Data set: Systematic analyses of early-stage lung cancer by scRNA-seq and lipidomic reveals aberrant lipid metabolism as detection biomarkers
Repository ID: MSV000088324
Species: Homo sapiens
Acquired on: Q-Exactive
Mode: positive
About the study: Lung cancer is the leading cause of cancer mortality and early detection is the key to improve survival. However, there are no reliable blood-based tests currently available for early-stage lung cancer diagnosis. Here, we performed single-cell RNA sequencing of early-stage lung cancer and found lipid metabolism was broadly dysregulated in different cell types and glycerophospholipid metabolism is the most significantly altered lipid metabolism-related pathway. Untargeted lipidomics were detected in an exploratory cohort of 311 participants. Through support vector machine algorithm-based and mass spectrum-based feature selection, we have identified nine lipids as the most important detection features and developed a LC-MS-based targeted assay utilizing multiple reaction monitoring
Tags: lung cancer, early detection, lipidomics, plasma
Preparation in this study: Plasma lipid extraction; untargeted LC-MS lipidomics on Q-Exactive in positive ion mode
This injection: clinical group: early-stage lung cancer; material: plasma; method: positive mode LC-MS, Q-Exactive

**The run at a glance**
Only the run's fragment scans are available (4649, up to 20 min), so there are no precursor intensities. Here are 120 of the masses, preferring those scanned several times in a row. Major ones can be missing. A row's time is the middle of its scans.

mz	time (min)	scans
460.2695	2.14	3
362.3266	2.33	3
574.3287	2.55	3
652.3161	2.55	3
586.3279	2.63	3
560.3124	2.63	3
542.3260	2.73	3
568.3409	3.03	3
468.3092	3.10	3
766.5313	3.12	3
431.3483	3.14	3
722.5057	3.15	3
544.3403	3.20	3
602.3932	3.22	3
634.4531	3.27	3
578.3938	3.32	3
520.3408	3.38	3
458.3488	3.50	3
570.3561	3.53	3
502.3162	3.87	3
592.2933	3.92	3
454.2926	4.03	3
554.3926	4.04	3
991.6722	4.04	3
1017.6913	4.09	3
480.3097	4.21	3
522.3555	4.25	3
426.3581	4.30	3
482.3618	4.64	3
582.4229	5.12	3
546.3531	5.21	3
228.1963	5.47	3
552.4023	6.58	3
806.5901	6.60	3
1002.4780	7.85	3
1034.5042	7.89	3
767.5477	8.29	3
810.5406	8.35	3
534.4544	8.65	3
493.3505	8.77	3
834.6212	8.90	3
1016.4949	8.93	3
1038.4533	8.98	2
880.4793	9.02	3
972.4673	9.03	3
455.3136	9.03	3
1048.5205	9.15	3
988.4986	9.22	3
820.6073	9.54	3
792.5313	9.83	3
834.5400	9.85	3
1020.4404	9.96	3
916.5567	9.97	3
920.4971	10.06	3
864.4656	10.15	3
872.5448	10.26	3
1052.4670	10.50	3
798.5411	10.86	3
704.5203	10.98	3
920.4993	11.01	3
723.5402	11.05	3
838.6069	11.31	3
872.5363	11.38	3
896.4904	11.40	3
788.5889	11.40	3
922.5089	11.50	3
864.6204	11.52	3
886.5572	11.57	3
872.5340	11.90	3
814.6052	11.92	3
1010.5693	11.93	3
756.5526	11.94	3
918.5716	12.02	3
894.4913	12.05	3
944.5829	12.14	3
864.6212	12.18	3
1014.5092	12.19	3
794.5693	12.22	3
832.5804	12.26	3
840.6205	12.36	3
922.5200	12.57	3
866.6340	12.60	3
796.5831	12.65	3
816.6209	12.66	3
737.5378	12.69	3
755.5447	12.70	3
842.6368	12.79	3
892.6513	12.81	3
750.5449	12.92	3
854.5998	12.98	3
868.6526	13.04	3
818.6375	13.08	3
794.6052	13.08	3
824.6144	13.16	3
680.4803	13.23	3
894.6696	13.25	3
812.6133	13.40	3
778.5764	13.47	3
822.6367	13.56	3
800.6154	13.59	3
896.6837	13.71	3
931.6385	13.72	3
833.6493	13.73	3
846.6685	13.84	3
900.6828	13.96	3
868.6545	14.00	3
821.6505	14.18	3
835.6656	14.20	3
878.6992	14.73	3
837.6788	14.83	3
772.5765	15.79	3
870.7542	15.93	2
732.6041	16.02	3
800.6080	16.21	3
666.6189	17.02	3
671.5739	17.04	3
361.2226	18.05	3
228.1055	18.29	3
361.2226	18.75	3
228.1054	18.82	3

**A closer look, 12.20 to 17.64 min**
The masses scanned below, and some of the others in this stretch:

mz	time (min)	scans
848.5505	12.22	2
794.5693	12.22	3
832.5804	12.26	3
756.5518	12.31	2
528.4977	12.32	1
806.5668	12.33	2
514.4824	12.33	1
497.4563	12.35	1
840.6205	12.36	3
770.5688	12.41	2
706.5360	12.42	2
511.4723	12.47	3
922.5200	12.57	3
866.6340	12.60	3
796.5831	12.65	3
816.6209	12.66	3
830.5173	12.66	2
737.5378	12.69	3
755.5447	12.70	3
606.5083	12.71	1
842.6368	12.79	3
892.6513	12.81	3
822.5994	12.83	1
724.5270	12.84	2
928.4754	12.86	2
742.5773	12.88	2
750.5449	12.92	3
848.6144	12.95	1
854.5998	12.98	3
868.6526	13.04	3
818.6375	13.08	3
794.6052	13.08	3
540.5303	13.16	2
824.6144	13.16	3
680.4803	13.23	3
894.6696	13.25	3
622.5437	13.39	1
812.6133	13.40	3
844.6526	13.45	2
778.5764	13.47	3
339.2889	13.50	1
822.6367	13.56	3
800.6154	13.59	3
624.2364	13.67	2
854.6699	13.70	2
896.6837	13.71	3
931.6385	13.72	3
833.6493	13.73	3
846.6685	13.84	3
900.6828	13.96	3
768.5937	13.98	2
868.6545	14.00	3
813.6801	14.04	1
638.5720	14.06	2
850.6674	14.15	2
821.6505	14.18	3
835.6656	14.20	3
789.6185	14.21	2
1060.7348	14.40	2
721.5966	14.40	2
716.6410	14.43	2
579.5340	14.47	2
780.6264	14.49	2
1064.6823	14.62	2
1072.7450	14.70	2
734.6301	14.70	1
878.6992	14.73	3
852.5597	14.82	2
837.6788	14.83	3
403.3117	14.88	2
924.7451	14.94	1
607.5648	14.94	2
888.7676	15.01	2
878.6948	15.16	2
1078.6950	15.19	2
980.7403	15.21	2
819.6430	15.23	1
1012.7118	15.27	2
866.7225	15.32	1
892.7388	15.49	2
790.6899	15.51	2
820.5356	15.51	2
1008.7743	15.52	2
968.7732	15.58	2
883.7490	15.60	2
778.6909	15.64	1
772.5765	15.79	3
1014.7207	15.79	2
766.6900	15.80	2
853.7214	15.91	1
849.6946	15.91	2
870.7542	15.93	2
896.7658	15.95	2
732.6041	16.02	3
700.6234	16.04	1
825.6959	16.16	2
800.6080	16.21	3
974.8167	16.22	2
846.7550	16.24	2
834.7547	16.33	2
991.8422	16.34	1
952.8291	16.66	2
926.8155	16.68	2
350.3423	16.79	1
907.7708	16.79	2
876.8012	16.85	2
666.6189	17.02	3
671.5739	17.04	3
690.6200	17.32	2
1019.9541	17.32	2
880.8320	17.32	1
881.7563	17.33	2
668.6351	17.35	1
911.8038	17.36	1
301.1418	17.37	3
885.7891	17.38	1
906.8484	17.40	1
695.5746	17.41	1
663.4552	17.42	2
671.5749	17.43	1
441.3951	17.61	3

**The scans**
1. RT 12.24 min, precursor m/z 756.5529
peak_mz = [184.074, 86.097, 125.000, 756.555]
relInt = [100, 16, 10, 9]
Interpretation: PC 34:3, C42H78NO8P, [M+H]+; phosphatidylcholine by its class-specific fragments. Sum composition; the individual chains are not resolved.
Annotated peaks: 86.097 C5H12N+ | 125.000 C2H6O4P+ | 756.555 C42H79NO8P+ precursor

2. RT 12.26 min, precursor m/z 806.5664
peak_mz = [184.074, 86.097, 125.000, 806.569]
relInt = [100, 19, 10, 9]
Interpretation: Lipid: PC 38:6 (C46H80NO8P, [M+H]+). Only the total of carbons and double bonds is known.
Annotated peaks: 86.097 C5H12N+ | 125.000 C2H6O4P+ | 806.569 C46H81NO8P+ precursor

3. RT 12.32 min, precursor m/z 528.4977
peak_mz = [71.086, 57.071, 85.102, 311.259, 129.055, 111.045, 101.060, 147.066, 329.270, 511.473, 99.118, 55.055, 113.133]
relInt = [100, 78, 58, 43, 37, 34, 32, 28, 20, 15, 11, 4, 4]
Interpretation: Ion C32H66NO4+, likely [M+NH4]+ of C32H62O4; structure open. (p = 0.99).
Ranked candidates for C32H62O4 [M+NH4]+: bis(11-methyldodecyl) hexanedioate, CC(C)CCCCCCCCCCOC(=O)CCCCC(=O)OCCCCCCCCCCC(C)C (0.23) | ditridecyl hexanedioate, CCCCCCCCCCCCCOC(=O)CCCCC(=O)OCCCCCCCCCCCCC (0.06) | bis(3-butylnonyl) hexanedioate, CCCCCCC(CCCC)CCOC(=O)CCCCC(=O)OCCC(CCCC)CCCCCC (0.05) | not listed (0.66)
Annotated peaks: 55.055 C4H7+ | 57.071 C4H9+ | 71.086 C5H11+ | 85.102 C6H13+ | 99.118 C7H15+ | 101.060 C5H9O2+ | 111.045 C6H7O2+ | 113.133 C8H17+ | 129.055 C6H9O3+ | 147.066 C6H11O4+ | 329.270 C19H37O4+ loss of C13H29N | 511.473 C32H63O4+ loss of NH3

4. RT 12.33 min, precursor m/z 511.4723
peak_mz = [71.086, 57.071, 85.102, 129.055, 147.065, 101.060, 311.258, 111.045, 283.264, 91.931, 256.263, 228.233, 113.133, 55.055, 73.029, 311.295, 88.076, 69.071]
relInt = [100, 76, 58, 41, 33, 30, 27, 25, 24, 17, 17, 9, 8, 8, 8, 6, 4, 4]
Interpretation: Composition C32H63O4+; not identified further. (p = 0.99).
Annotated peaks: 55.055 C4H7+ | 57.071 C4H9+ | 69.071 C5H9+ | 71.086 C5H11+ | 73.029 C3H5O2+ | 85.102 C6H13+ | 101.060 C5H9O2+ | 111.045 C6H7O2+ | 113.133 C8H17+ | 129.055 C6H9O3+ | 147.065 C6H11O4+ | 283.264 C18H35O2+ | 311.258 C19H35O3+ | 311.295 C20H39O2+

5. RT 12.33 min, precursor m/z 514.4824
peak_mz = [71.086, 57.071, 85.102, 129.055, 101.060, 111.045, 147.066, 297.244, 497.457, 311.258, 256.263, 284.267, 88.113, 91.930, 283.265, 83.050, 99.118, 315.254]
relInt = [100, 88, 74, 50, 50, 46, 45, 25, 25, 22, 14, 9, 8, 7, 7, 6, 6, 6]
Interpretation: Composition C31H64NO4+; not identified further. (p = 1.00).
Annotated peaks: 57.071 C4H9+ | 71.086 C5H11+ | 83.050 C5H7O+ | 85.102 C6H13+ | 99.118 C7H15+ | 101.060 C5H9O2+ | 111.045 C6H7O2+ | 129.055 C6H9O3+ | 147.066 C6H11O4+ | 256.263 C16H34NO+ | 283.265 C18H35O2+ | 315.254 C18H35O4+ loss of C13H29N | 497.457 C31H61O4+ loss of NH3

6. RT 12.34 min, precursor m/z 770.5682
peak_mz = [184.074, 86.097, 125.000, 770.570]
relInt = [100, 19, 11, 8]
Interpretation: Composition C43H81NO8P+; not identified further. (p = 1.00). Class: Glycerophospholipids.
Annotated peaks: 86.097 C5H12N+ | 125.000 C2H6O4P+ | 770.570 C43H81NO8P+ precursor

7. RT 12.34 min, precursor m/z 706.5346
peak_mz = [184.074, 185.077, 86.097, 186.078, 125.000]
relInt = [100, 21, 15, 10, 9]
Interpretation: phosphatidylcholine; PC 30:0; C38H76NO8P; [M+H]+. Only the total of carbons and double bonds is known.
Annotated peaks: 86.097 C5H12N+ | 125.000 C2H6O4P+

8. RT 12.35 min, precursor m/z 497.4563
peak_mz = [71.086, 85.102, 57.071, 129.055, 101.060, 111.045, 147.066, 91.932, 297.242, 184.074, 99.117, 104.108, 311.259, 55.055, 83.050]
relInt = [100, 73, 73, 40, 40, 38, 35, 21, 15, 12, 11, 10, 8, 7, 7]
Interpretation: Composition C31H61O4+; not identified further. (p = 0.99). Class: Fatty Acyls.
Annotated peaks: 55.055 C4H7+ | 57.071 C4H9+ | 71.086 C5H11+ | 83.050 C5H7O+ | 85.102 C6H13+ | 99.117 C7H15+ | 101.060 C5H9O2+ | 111.045 C6H7O2+ | 129.055 C6H9O3+ | 147.066 C6H11O4+ | 297.242 C18H33O3+ | 311.259 C19H35O3+ loss of C12H26O

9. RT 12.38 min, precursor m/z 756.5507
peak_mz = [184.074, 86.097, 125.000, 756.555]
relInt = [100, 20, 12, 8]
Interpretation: phosphatidylcholine; PC 34:3; C42H78NO8P; [M+H]+. Only the total of carbons and double bonds is known.
Annotated peaks: 86.097 C5H12N+ | 125.000 C2H6O4P+ | 756.555 C42H79NO8P+ precursor

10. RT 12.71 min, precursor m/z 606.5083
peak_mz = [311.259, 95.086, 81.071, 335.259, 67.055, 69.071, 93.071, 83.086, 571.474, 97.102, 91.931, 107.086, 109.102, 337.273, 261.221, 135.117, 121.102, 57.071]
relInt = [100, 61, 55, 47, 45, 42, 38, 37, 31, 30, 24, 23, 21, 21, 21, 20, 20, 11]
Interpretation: [M+NH4]+ of DG 16:1_18:3, C37H64O5 (rule-based lipid annotation).
Annotated peaks: 57.071 C4H9+ | 67.055 C5H7+ | 69.071 C5H9+ | 81.071 C6H9+ | 83.086 C6H11+ | 93.071 C7H9+ | 95.086 C7H11+ | 97.102 C7H13+ | 107.086 C8H11+ | 109.102 C8H13+ | 121.102 C9H13+ | 135.117 C10H15+ | 261.221 C18H29O+ | 311.259 C19H35O3+ | 335.259 C21H35O3+ | 337.273 C21H37O3+ | 571.474 C37H63O4+ loss of H2O + NH3

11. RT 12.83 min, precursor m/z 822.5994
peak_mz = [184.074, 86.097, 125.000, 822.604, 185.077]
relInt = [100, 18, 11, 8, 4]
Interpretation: Composition C45H86NNaO8P+; not identified further. (p = 0.97). Class: Glycerophospholipids. Another ion of the same compound would help confirm this.
Annotated peaks: 86.097 C5H12N+ | 822.604 C45H86NNaO8P+ precursor

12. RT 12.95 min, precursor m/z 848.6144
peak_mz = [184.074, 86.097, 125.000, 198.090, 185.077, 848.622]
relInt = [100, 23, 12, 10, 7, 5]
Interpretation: Composition C49H87NO8P+; not identified further. (p = 0.99). Class: Glycerophospholipids.
Annotated peaks: 86.097 C5H12N+ | 125.000 C2H6O4P+ | 198.090 C6H17NO4P+ | 848.622 C49H87NO8P+ precursor

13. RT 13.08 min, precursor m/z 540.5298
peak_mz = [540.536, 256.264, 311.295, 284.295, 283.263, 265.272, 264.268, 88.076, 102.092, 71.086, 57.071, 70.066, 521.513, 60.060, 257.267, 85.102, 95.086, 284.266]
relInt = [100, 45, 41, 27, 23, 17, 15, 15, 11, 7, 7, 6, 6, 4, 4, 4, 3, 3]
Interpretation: By mass alone: 95.086 C7H11+, 88.076 C4H10NO+, 85.102 C6H13+, 71.086 C5H11+, 70.066 C4H8N+, 57.071 C4H9+. No formula scored well. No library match.

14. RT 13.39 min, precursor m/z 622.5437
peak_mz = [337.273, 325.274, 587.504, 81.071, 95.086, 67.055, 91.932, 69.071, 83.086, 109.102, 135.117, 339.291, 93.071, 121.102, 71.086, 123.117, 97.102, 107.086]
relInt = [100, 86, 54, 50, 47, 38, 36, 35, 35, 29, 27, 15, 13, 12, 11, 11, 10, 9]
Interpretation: Lipid: DG 17:1_18:2 (C38H68O5, [M+NH4]+). Double-bond positions are not determined.
Annotated peaks: 67.055 C5H7+ | 69.071 C5H9+ | 71.086 C5H11+ | 81.071 C6H9+ | 83.086 C6H11+ | 93.071 C7H9+ | 95.086 C7H11+ | 97.102 C7H13+ | 107.086 C8H11+ | 109.102 C8H13+ | 121.102 C9H13+ | 123.117 C9H15+ | 135.117 C10H15+ | 325.274 C20H37O3+ | 337.273 C21H37O3+ | 339.291 C21H39O3+ | 587.504 C38H67O4+ loss of H2O + NH3

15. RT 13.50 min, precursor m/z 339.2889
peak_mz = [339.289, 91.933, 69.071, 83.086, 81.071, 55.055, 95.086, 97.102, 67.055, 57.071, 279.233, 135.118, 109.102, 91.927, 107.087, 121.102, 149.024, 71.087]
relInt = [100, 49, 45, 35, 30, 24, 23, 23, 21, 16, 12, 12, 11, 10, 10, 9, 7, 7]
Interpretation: Composition C21H39O3+; not identified further. Possibly formed in the source. (p = 1.00).
Annotated peaks: 55.055 C4H7+ | 57.071 C4H9+ | 67.055 C5H7+ | 69.071 C5H9+ | 71.087 C5H11+ | 81.071 C6H9+ | 83.086 C6H11+ | 95.086 C7H11+ | 97.102 C7H13+ | 107.087 C8H11+ | 109.102 C8H13+ | 121.102 C9H13+ | 135.118 C10H15+ | 279.233 C18H31O2+ loss of C3H8O | 339.289 C21H39O3+ precursor

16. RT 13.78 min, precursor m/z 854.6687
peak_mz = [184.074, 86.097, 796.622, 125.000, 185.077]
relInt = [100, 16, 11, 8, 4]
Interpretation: Level 4: C49H93NO8P+.
Annotated peaks: 86.097 C5H12N+ | 125.000 C2H6O4P+ | 796.622 C46H87NO7P+ loss of C3H6O

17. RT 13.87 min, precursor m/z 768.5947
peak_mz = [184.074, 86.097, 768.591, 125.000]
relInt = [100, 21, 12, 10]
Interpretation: Composition C44H83NO7P+; not identified further. (p = 0.96).
Annotated peaks: 86.097 C5H12N+ | 125.000 C2H6O4P+ | 768.591 C44H83NO7P+ precursor

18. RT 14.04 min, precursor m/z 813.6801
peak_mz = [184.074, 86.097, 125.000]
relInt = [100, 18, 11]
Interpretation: [M+H]+ of SM 42:2;O2, C47H93N2O6P. (p = 1.00).
Annotated peaks: 86.097 C5H12N+

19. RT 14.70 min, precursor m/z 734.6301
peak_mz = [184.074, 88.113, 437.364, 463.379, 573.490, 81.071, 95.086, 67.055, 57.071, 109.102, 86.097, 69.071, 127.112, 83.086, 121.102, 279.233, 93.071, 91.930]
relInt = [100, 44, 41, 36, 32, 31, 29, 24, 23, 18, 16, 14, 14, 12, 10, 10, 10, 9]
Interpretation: Level 4: C45H84NO6+.
Annotated peaks: 57.071 C4H9+ | 67.055 C5H7+ | 69.071 C5H9+ | 81.071 C6H9+ | 83.086 C6H11+ | 86.097 C5H12N+ | 88.113 C5H14N+ | 93.071 C7H9+ | 95.086 C7H11+ | 109.102 C8H13+ | 121.102 C9H13+ | 127.112 C8H15O+ | 279.233 C18H31O2+ | 437.364 C27H49O4+ | 463.379 C29H51O4+ | 573.490 C37H65O4+ loss of C8H19NO2

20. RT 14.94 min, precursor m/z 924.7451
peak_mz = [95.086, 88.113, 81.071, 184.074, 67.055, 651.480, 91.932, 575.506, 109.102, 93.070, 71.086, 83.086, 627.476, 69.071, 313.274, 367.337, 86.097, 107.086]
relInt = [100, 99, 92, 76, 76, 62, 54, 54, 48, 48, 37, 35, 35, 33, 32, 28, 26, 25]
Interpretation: [M+H]+ of PC 46:3, C54H102NO8P (rule-based lipid annotation). Only the total of carbons and double bonds is known.
Annotated peaks: 67.055 C5H7+ | 69.071 C5H9+ | 71.086 C5H11+ | 81.071 C6H9+ | 83.086 C6H11+ | 86.097 C5H12N+ | 88.113 C5H14N+ | 93.070 C7H9+ | 95.086 C7H11+ | 107.086 C8H11+ | 109.102 C8H13+ | 313.274 C19H37O3+ | 367.337 C27H43+ | 575.506 C37H67O4+ | 627.476 C36H68O6P+ | 651.480 C38H68O6P+

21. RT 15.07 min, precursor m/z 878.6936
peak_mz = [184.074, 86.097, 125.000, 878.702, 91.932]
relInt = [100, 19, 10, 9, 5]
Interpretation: [M+H]+ of PC O-44:5, C52H96NO7P. (p = 0.97).
Annotated peaks: 86.097 C5H12N+ | 125.000 C2H6O4P+ | 878.702 C52H97NO7P+ precursor

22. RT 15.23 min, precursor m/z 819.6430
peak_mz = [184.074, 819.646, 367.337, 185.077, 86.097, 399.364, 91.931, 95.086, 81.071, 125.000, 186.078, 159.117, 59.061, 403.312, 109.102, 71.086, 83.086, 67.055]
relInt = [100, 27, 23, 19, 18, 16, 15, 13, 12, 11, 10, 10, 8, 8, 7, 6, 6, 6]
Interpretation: By mass alone: 159.117 C12H15+, 109.102 C8H13+, 95.086 C7H11+, 86.097 C5H12N+, 83.086 C6H11+, 81.071 C6H9+, 71.086 C5H11+, 67.055 C5H7+, 59.061 C2H7N2+. No formula scored well. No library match.

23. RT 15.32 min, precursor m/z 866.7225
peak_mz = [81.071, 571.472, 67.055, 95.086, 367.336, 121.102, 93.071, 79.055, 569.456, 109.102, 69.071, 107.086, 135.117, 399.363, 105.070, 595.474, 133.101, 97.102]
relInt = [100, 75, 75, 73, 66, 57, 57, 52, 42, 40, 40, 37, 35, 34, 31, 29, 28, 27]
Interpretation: Lipid: TG 52:7 (C55H92O6, [M+NH4]+).
Annotated peaks: 67.055 C5H7+ | 69.071 C5H9+ | 79.055 C6H7+ | 81.071 C6H9+ | 93.071 C7H9+ | 95.086 C7H11+ | 97.102 C7H13+ | 105.070 C8H9+ | 107.086 C8H11+ | 109.102 C8H13+ | 121.102 C9H13+ | 133.101 C10H13+ | 135.117 C10H15+ | 367.336 C27H43+ | 399.363 C28H47O+ | 569.456 C37H61O4+ | 571.472 C37H63O4+ | 595.474 C39H63O4+

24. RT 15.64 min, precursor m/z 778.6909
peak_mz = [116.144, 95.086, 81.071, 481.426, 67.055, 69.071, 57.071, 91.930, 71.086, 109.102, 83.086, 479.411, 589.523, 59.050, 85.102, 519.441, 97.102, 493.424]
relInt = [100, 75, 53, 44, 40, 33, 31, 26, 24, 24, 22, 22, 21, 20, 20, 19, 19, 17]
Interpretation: Composition C48H92NO6+; not identified further. (p = 0.94). Class: Glycerolipids.
Annotated peaks: 57.071 C4H9+ | 59.050 C3H7O+ | 67.055 C5H7+ | 69.071 C5H9+ | 71.086 C5H11+ | 81.071 C6H9+ | 83.086 C6H11+ | 85.102 C6H13+ | 95.086 C7H11+ | 97.102 C7H13+ | 109.102 C8H13+ | 479.411 C30H55O4+ | 481.426 C30H57O4+ | 493.424 C31H57O4+ | 519.441 C33H59O4+ | 589.523 C38H69O4+ loss of C10H23NO2

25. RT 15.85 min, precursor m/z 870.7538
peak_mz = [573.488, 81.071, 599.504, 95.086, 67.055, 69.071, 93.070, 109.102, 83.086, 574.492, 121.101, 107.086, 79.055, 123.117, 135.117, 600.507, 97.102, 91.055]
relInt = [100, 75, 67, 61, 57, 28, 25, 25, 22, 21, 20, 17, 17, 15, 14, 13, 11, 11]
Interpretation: [M+NH4]+ of TG 52:5, C55H96O6 (rule-based lipid annotation). Sum composition; the individual chains are not resolved.
Annotated peaks: 67.055 C5H7+ | 69.071 C5H9+ | 79.055 C6H7+ | 81.071 C6H9+ | 83.086 C6H11+ | 91.055 C7H7+ | 93.070 C7H9+ | 95.086 C7H11+ | 97.102 C7H13+ | 107.086 C8H11+ | 109.102 C8H13+ | 121.101 C9H13+ | 123.117 C9H15+ | 135.117 C10H15+ | 573.488 C37H65O4+ | 599.504 C39H67O4+

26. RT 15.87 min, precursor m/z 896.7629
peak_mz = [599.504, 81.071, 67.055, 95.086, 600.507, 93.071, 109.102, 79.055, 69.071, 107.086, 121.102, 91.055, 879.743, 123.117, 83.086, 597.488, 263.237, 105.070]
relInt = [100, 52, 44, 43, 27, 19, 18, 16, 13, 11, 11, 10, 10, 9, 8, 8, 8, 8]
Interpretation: Ion C57H102NO6+, likely [M+NH4]+ of C57H98O6; structure open. A better scan would help confirm this. (p = 0.91).
Annotated peaks: 67.055 C5H7+ | 69.071 C5H9+ | 79.055 C6H7+ | 81.071 C6H9+ | 83.086 C6H11+ | 91.055 C7H7+ | 93.071 C7H9+ | 95.086 C7H11+ | 105.070 C8H9+ | 107.086 C8H11+ | 109.102 C8H13+ | 121.102 C9H13+ | 123.117 C9H15+ | 263.237 C18H31O+ | 597.488 C39H65O4+ | 599.504 C39H67O4+ | 879.743 C57H99O6+ loss of NH3

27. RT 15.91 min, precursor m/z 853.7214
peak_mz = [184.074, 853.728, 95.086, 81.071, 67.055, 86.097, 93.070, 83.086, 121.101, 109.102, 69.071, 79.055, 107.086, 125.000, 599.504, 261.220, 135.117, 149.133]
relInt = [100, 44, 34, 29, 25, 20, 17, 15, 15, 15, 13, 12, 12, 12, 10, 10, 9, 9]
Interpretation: Elutes with scan 25, and the two masses fit one molecule, C55H96O6, as [M+NH4]+ there and [M+H]+ here. From this scan alone: Formula only (level 4): ion C50H98N2O6P+; adduct uncertain.
Annotated peaks: 67.055 C5H7+ | 69.071 C5H9+ | 79.055 C6H7+ | 81.071 C6H9+ | 83.086 C6H11+ | 86.097 C5H12N+ | 93.070 C7H9+ | 95.086 C7H11+ | 107.086 C8H11+ | 109.102 C8H13+ | 121.101 C9H13+ | 135.117 C10H15+ | 149.133 C11H17+ | 853.728 C50H98N2O6P+ precursor

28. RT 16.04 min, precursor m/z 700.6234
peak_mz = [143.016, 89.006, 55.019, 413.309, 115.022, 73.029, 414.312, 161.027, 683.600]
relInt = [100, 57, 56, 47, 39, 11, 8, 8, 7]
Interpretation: Best ion formula, uncertain: C42H86NO4S+. (p = 0.58).
Ranked candidates for C42H82O4S [M+NH4]+: CC(C)CCCCCCCCCCCCCCCOC(=O)CCSCCC(=O)OCCCCCCCCCCCCCCCC(C)C (0.20) | octadecyl 3-(3-octadecoxy-3-oxopropyl)sulfanylpropanoate, CCCCCCCCCCCCCCCCCCOC(=O)CCSCCC(=O)OCCCCCCCCCCCCCCCCCC (0.11) | CCCCCCCCC(CCCCCCCC)COC(=O)CCSCCC(=O)OCC(CCCCCCCC)CCCCCCCC (0.07) | not listed (0.62)
Annotated peaks: 55.019 C3H3O+ | 73.029 C3H5O2+ | 89.006 C3H5OS+ | 115.022 C5H7OS+ | 143.016 C6H7O2S+ | 161.027 C6H9O3S+ | 683.600 C42H83O4S+ loss of NH3

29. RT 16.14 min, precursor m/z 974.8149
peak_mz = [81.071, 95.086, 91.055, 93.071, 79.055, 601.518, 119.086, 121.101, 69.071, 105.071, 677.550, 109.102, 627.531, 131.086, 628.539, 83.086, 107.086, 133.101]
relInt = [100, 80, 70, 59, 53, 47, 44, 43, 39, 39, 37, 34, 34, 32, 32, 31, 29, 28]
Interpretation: Lipid: TG 60:9 (C63H104O6, [M+NH4]+). Sum composition; the individual chains are not resolved.
Annotated peaks: 69.071 C5H9+ | 79.055 C6H7+ | 81.071 C6H9+ | 83.086 C6H11+ | 91.055 C7H7+ | 93.071 C7H9+ | 95.086 C7H11+ | 105.071 C8H9+ | 107.086 C8H11+ | 109.102 C8H13+ | 119.086 C9H11+ | 121.101 C9H13+ | 131.086 C10H11+ | 133.101 C10H13+ | 601.518 C39H69O4+ | 677.550 C45H73O4+

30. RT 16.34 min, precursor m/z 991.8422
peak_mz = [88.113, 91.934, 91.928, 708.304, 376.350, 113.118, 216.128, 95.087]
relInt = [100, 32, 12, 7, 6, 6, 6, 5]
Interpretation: Composition C63H111N2O6+; not identified further. Another ion of the same compound would help confirm this. (p = 0.95).
Annotated peaks: 88.113 C5H14N+ | 95.087 C7H11+

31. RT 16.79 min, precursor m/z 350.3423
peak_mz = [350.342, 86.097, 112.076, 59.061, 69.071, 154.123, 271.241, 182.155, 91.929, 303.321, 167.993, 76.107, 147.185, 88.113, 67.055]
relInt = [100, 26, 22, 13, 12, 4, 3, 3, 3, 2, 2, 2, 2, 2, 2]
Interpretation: Ion C23H44NO+, likely [M+H]+ of C23H43NO; structure open. (p = 0.83). Class: Piperidines.
Annotated peaks: 67.055 C5H7+ | 69.071 C5H9+ | 86.097 C5H12N+ | 88.113 C5H14N+ | 112.076 C6H10NO+ | 154.123 C9H16NO+ loss of C14H28 | 182.155 C11H20NO+ loss of C12H24 | 350.342 C23H44NO+ precursor

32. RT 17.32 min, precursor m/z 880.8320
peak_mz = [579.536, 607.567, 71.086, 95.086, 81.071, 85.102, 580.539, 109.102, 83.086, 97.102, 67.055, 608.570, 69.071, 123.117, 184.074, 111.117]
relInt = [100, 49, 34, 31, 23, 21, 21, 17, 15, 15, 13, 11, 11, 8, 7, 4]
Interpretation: [M+NH4]+ of TG 52:0, C55H106O6 (rule-based lipid annotation).
Annotated peaks: 67.055 C5H7+ | 69.071 C5H9+ | 71.086 C5H11+ | 81.071 C6H9+ | 83.086 C6H11+ | 85.102 C6H13+ | 95.086 C7H11+ | 97.102 C7H13+ | 109.102 C8H13+ | 111.117 C8H15+ | 123.117 C9H15+ | 579.536 C37H71O4+ | 607.567 C39H75O4+

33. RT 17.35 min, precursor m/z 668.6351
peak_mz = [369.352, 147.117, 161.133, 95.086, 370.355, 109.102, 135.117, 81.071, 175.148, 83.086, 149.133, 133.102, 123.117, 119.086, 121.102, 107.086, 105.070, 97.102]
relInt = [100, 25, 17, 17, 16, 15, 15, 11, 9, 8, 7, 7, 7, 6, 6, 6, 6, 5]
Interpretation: Lipid: CE 18:1 (C45H78O2, [M+NH4]+).
Annotated peaks: 81.071 C6H9+ | 83.086 C6H11+ | 95.086 C7H11+ | 97.102 C7H13+ | 105.070 C8H9+ | 107.086 C8H11+ | 109.102 C8H13+ | 119.086 C9H11+ | 121.102 C9H13+ | 123.117 C9H15+ | 133.102 C10H13+ | 135.117 C10H15+ | 147.117 C11H15+ | 149.133 C11H17+ | 161.133 C12H17+ | 175.148 C13H19+ | 369.352 C27H45+

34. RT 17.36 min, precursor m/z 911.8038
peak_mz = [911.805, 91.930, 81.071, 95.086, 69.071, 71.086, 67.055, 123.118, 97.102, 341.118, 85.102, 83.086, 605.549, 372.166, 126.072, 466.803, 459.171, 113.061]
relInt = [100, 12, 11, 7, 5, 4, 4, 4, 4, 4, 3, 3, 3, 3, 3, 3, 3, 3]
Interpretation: Composition C57H108NaO6+; not identified further. (p = 0.95).
Annotated peaks: 67.055 C5H7+ | 69.071 C5H9+ | 71.086 C5H11+ | 81.071 C6H9+ | 83.086 C6H11+ | 85.102 C6H13+ | 95.086 C7H11+ | 97.102 C7H13+ | 113.061 C6H9O2+ | 123.118 C9H15+ | 911.805 C57H108NaO6+ precursor

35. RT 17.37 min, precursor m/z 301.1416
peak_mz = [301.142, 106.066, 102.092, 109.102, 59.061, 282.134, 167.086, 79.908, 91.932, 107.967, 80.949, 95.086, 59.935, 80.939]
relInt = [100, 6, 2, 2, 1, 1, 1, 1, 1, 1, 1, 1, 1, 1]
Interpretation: Best ion formula, uncertain: C16H22NaO4+. A better scan would help confirm this.

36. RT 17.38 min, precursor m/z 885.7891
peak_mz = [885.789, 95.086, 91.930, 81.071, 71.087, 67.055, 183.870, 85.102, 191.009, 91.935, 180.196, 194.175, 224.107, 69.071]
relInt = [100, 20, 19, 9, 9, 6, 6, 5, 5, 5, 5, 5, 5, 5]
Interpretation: Appears at about the same time as scan 32, and together they fit one molecule, C55H106O6, as [M+NH4]+ there and [M+Na]+ here. The ion is then C55H106NaO6+.
Annotated peaks: 67.055 C5H7+ | 69.071 C5H9+ | 71.087 C5H11+ | 81.071 C6H9+ | 85.102 C6H13+ | 95.086 C7H11+ | 885.789 C55H106NaO6+ precursor

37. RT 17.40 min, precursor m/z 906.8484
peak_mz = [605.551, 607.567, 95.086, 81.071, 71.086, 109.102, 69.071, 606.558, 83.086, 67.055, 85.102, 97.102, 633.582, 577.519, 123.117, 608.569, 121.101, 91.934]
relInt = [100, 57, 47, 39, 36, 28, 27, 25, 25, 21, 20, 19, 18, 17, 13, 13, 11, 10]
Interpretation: triacylglycerol; TG 54:1; C57H108O6; [M+NH4]+.
Annotated peaks: 67.055 C5H7+ | 69.071 C5H9+ | 71.086 C5H11+ | 81.071 C6H9+ | 83.086 C6H11+ | 85.102 C6H13+ | 95.086 C7H11+ | 97.102 C7H13+ | 109.102 C8H13+ | 121.101 C9H13+ | 123.117 C9H15+ | 577.519 C37H69O4+ | 605.551 C39H73O4+ | 607.567 C39H75O4+ | 633.582 C41H77O4+

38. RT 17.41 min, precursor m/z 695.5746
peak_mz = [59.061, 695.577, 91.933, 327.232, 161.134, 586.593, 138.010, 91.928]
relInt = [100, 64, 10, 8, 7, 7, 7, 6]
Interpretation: Comes out with scan 33, and the two masses fit one molecule, C45H78O2, as [M+NH4]+ there and [M+2Na-H]+ here. Going by this scan only: Best ion formula, uncertain: C47H76NaO2+. A better scan would help confirm this. Some main peaks are unassigned, so the spectrum may be mixed.

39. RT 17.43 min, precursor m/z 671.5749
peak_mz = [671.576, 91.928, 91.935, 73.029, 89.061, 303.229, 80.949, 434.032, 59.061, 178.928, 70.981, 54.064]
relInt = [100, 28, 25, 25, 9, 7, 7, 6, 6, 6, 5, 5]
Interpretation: Best ion formula, uncertain: C45H76NaO2+. A better scan would help confirm this.

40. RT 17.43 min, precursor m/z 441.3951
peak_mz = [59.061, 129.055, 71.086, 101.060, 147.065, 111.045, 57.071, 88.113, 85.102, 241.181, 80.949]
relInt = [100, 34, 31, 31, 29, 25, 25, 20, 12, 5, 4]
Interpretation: Ion C27H53O4+, likely [M+H]+ of C27H52O4; structure open. (p = 0.90).
Ranked candidates for C27H52O4 [M+H]+: CCCCCCCCCCCCCOC(=O)CCCCC(=O)OCCCCCCCC (in silico) (0.14) | not listed (0.86)
Annotated peaks: 57.071 C4H9+ | 71.086 C5H11+ | 85.102 C6H13+ | 101.060 C5H9O2+ | 111.045 C6H7O2+ | 129.055 C6H9O3+ | 147.065 C6H11O4+ | 241.181 C14H25O3+

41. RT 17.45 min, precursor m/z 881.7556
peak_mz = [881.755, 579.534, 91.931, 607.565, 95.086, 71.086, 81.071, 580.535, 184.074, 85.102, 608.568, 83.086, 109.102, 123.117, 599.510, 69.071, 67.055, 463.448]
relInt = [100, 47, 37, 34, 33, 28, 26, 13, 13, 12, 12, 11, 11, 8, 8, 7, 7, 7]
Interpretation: Best ion formula, uncertain: C55H102NaO6+. (p = 0.72).
Annotated peaks: 67.055 C5H7+ | 69.071 C5H9+ | 71.086 C5H11+ | 81.071 C6H9+ | 83.086 C6H11+ | 85.102 C6H13+ | 95.086 C7H11+ | 109.102 C8H13+ | 123.117 C9H15+ | 463.448 C29H60NaO2+ | 599.510 C39H67O4+ | 881.755 C55H102NaO6+ precursor

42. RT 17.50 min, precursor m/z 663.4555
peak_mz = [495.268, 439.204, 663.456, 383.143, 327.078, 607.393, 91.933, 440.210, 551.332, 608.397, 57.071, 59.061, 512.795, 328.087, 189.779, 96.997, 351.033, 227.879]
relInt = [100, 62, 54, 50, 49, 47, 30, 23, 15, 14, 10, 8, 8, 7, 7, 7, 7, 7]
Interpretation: [M+H]+ of C42H63O4P; probably Tris(2,4-di-tert-butylphenyl)phosphate, CC(C)(C)c1ccc(OP(=O)(Oc2ccc(C(C)(C)C)cc2C(C)(C)C)Oc2ccc(C(C)(C)C)cc2C(C)(C)C)c(C(C)(C)C)c1 or a near isomer. (p = 0.75).
Ranked candidates for C42H63O4P [M+H]+: Tris(2,4-di-tert-butylphenyl)phosphate, CC(C)(C)c1ccc(OP(=O)(Oc2ccc(C(C)(C)C)cc2C(C)(C)C)Oc2ccc(C(C)(C)C)cc2C(C)(C)C)c(C(C)(C)C)c1 (0.43) | not listed (0.57)
Annotated peaks: 57.071 C4H9+ | 327.078 C18H16O4P+ | 383.143 C22H24O4P+ | 439.204 C26H32O4P+ | 495.268 C30H40O4P+ loss of C12H24 | 551.332 C34H48O4P+ loss of C8H16 | 607.393 C38H56O4P+ loss of C4H8 | 663.456 C42H64O4P+ precursor

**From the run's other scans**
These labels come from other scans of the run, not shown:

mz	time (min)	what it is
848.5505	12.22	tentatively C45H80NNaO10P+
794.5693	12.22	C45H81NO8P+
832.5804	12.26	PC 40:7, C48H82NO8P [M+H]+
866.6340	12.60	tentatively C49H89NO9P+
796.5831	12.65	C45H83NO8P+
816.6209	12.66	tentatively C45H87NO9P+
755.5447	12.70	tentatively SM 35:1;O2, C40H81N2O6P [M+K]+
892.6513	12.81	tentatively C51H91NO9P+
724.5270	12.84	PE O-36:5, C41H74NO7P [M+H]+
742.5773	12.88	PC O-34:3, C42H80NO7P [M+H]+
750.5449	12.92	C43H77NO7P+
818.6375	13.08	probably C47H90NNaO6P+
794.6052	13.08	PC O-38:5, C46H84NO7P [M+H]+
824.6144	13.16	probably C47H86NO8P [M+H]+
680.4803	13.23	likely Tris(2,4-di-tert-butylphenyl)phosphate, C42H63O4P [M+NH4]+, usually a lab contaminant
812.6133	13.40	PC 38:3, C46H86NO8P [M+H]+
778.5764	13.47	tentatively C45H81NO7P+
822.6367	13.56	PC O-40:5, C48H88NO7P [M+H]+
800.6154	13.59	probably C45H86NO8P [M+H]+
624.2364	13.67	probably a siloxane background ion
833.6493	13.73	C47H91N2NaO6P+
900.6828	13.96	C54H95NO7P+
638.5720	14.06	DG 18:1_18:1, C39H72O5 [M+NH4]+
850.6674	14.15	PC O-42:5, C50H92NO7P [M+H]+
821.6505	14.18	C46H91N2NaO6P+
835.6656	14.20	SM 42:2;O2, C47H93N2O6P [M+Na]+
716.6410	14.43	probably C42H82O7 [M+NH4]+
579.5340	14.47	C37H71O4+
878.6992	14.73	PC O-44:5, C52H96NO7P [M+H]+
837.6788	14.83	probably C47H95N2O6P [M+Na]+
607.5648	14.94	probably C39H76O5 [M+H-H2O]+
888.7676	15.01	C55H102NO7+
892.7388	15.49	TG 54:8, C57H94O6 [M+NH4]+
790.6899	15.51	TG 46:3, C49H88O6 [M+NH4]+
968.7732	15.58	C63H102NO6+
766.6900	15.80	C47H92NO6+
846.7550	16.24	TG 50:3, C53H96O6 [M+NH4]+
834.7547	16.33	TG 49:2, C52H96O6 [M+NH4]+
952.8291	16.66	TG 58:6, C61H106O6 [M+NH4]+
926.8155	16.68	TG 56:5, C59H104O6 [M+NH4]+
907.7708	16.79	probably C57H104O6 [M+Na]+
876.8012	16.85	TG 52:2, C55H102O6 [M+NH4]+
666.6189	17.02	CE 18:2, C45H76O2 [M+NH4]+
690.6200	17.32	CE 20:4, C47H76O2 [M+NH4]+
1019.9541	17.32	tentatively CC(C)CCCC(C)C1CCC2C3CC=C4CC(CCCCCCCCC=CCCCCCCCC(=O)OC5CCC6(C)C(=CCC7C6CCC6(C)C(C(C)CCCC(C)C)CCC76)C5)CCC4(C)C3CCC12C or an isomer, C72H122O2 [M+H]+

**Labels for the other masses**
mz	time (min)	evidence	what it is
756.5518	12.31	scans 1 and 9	PC 34:3, C42H78NO8P [M+H]+
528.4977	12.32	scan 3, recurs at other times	probably C32H62O4 [M+NH4]+ (perhaps background, or a peak's tail)
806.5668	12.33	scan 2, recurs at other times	PC 38:6, C46H80NO8P [M+H]+ (perhaps background, or a peak's tail)
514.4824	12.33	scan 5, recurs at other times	C31H64NO4+ (perhaps background, or a peak's tail)
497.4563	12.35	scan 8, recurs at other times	C31H61O4+ (perhaps background, or a peak's tail)
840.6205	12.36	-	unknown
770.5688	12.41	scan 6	C43H81NO8P+
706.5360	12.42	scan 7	PC 30:0, C38H76NO8P [M+H]+
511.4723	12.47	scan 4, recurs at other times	C32H63O4+ (perhaps background, or a peak's tail)
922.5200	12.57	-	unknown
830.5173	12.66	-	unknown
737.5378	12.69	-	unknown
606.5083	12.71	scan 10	DG 16:1_18:3, C37H64O5 [M+NH4]+
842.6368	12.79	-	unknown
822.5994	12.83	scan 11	probably C45H86NNaO8P+
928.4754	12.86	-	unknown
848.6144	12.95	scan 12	C49H87NO8P+
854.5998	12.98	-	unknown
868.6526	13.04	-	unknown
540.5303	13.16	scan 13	unknown
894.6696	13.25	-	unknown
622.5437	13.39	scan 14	DG 17:1_18:2, C38H68O5 [M+NH4]+
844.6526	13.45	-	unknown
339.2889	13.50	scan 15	C21H39O3+
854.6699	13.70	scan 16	C49H93NO8P+
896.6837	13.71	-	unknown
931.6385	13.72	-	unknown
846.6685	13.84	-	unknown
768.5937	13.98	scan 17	C44H83NO7P+
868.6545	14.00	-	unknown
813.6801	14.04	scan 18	SM 42:2;O2, C47H93N2O6P [M+H]+
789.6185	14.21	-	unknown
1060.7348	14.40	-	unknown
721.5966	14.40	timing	probably [M+Na]+ of the molecule that gives 716.6410 (C42H82O7)
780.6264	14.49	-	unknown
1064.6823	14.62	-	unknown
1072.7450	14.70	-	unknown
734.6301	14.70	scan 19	C45H84NO6+
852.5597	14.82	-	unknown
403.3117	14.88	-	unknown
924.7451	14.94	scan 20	PC 46:3, C54H102NO8P [M+H]+
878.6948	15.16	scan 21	PC O-44:5, C52H96NO7P [M+H]+
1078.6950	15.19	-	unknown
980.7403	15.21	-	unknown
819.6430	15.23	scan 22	unknown
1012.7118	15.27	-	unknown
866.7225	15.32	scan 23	TG 52:7, C55H92O6 [M+NH4]+
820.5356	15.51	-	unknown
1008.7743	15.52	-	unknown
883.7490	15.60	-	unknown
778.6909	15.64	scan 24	C48H92NO6+
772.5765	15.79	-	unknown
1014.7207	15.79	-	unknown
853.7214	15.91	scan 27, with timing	C50H98N2O6P+, though it may just be [M+H]+ of the molecule that gives 870.7542 (TG 52:5)
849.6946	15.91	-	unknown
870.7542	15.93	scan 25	TG 52:5, C55H96O6 [M+NH4]+
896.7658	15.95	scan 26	probably C57H98O6 [M+NH4]+
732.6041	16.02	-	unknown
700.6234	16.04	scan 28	tentatively C42H86NO4S+
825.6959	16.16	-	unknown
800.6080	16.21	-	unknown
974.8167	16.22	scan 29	TG 60:9, C63H104O6 [M+NH4]+
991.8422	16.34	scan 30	probably C63H111N2O6+
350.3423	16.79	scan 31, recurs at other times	probably C23H43NO [M+H]+ (perhaps background, or a peak's tail)
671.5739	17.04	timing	probably [M+Na]+ of the molecule that gives 666.6189 (CE 18:2)
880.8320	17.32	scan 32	TG 52:0, C55H106O6 [M+NH4]+
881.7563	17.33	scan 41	tentatively C55H102NaO6+
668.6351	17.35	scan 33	CE 18:1, C45H78O2 [M+NH4]+
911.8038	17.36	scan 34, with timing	probably [M+Na]+ of the molecule that gives 906.8484 (TG 54:1)
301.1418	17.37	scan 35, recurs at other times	tentatively C16H22NaO4+ (perhaps background, or a peak's tail)
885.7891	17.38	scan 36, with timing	probably [M+Na]+ of the molecule that gives 880.8320 (TG 52:0)
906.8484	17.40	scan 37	TG 54:1, C57H108O6 [M+NH4]+
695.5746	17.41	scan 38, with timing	tentatively C47H76NaO2+ (the spectrum may be mixed), though it may just be [M+2Na-H]+ of the molecule that gives 668.6351 (CE 18:1)
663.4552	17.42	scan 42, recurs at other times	likely Tris(2,4-di-tert-butylphenyl)phosphate or an isomer, C42H63O4P [M+H]+, usually a lab contaminant (perhaps background, or a peak's tail)
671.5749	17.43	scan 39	tentatively C45H76NaO2+
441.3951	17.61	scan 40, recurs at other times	probably C27H52O4 [M+H]+ (perhaps background, or a peak's tail)

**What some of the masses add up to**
- At 14.43 min, 2 masses probably come from one molecule, C42H82O7: 716.6410 [M+NH4]+ and 721.5966 [M+Na]+.
- At 17.02 min, 2 masses probably come from one molecule, CE 18:2 (C45H76O2): 666.6189 [M+NH4]+ and 671.5739 [M+Na]+.
- At 17.32 min, 2 masses probably come from one molecule, TG 52:0 (C55H106O6): 880.8320 [M+NH4]+ and 885.7891 [M+Na]+.
- At 17.40 min, 2 masses probably come from one molecule, TG 54:1 (C57H108O6): 906.8484 [M+NH4]+ and 911.8038 [M+Na]+.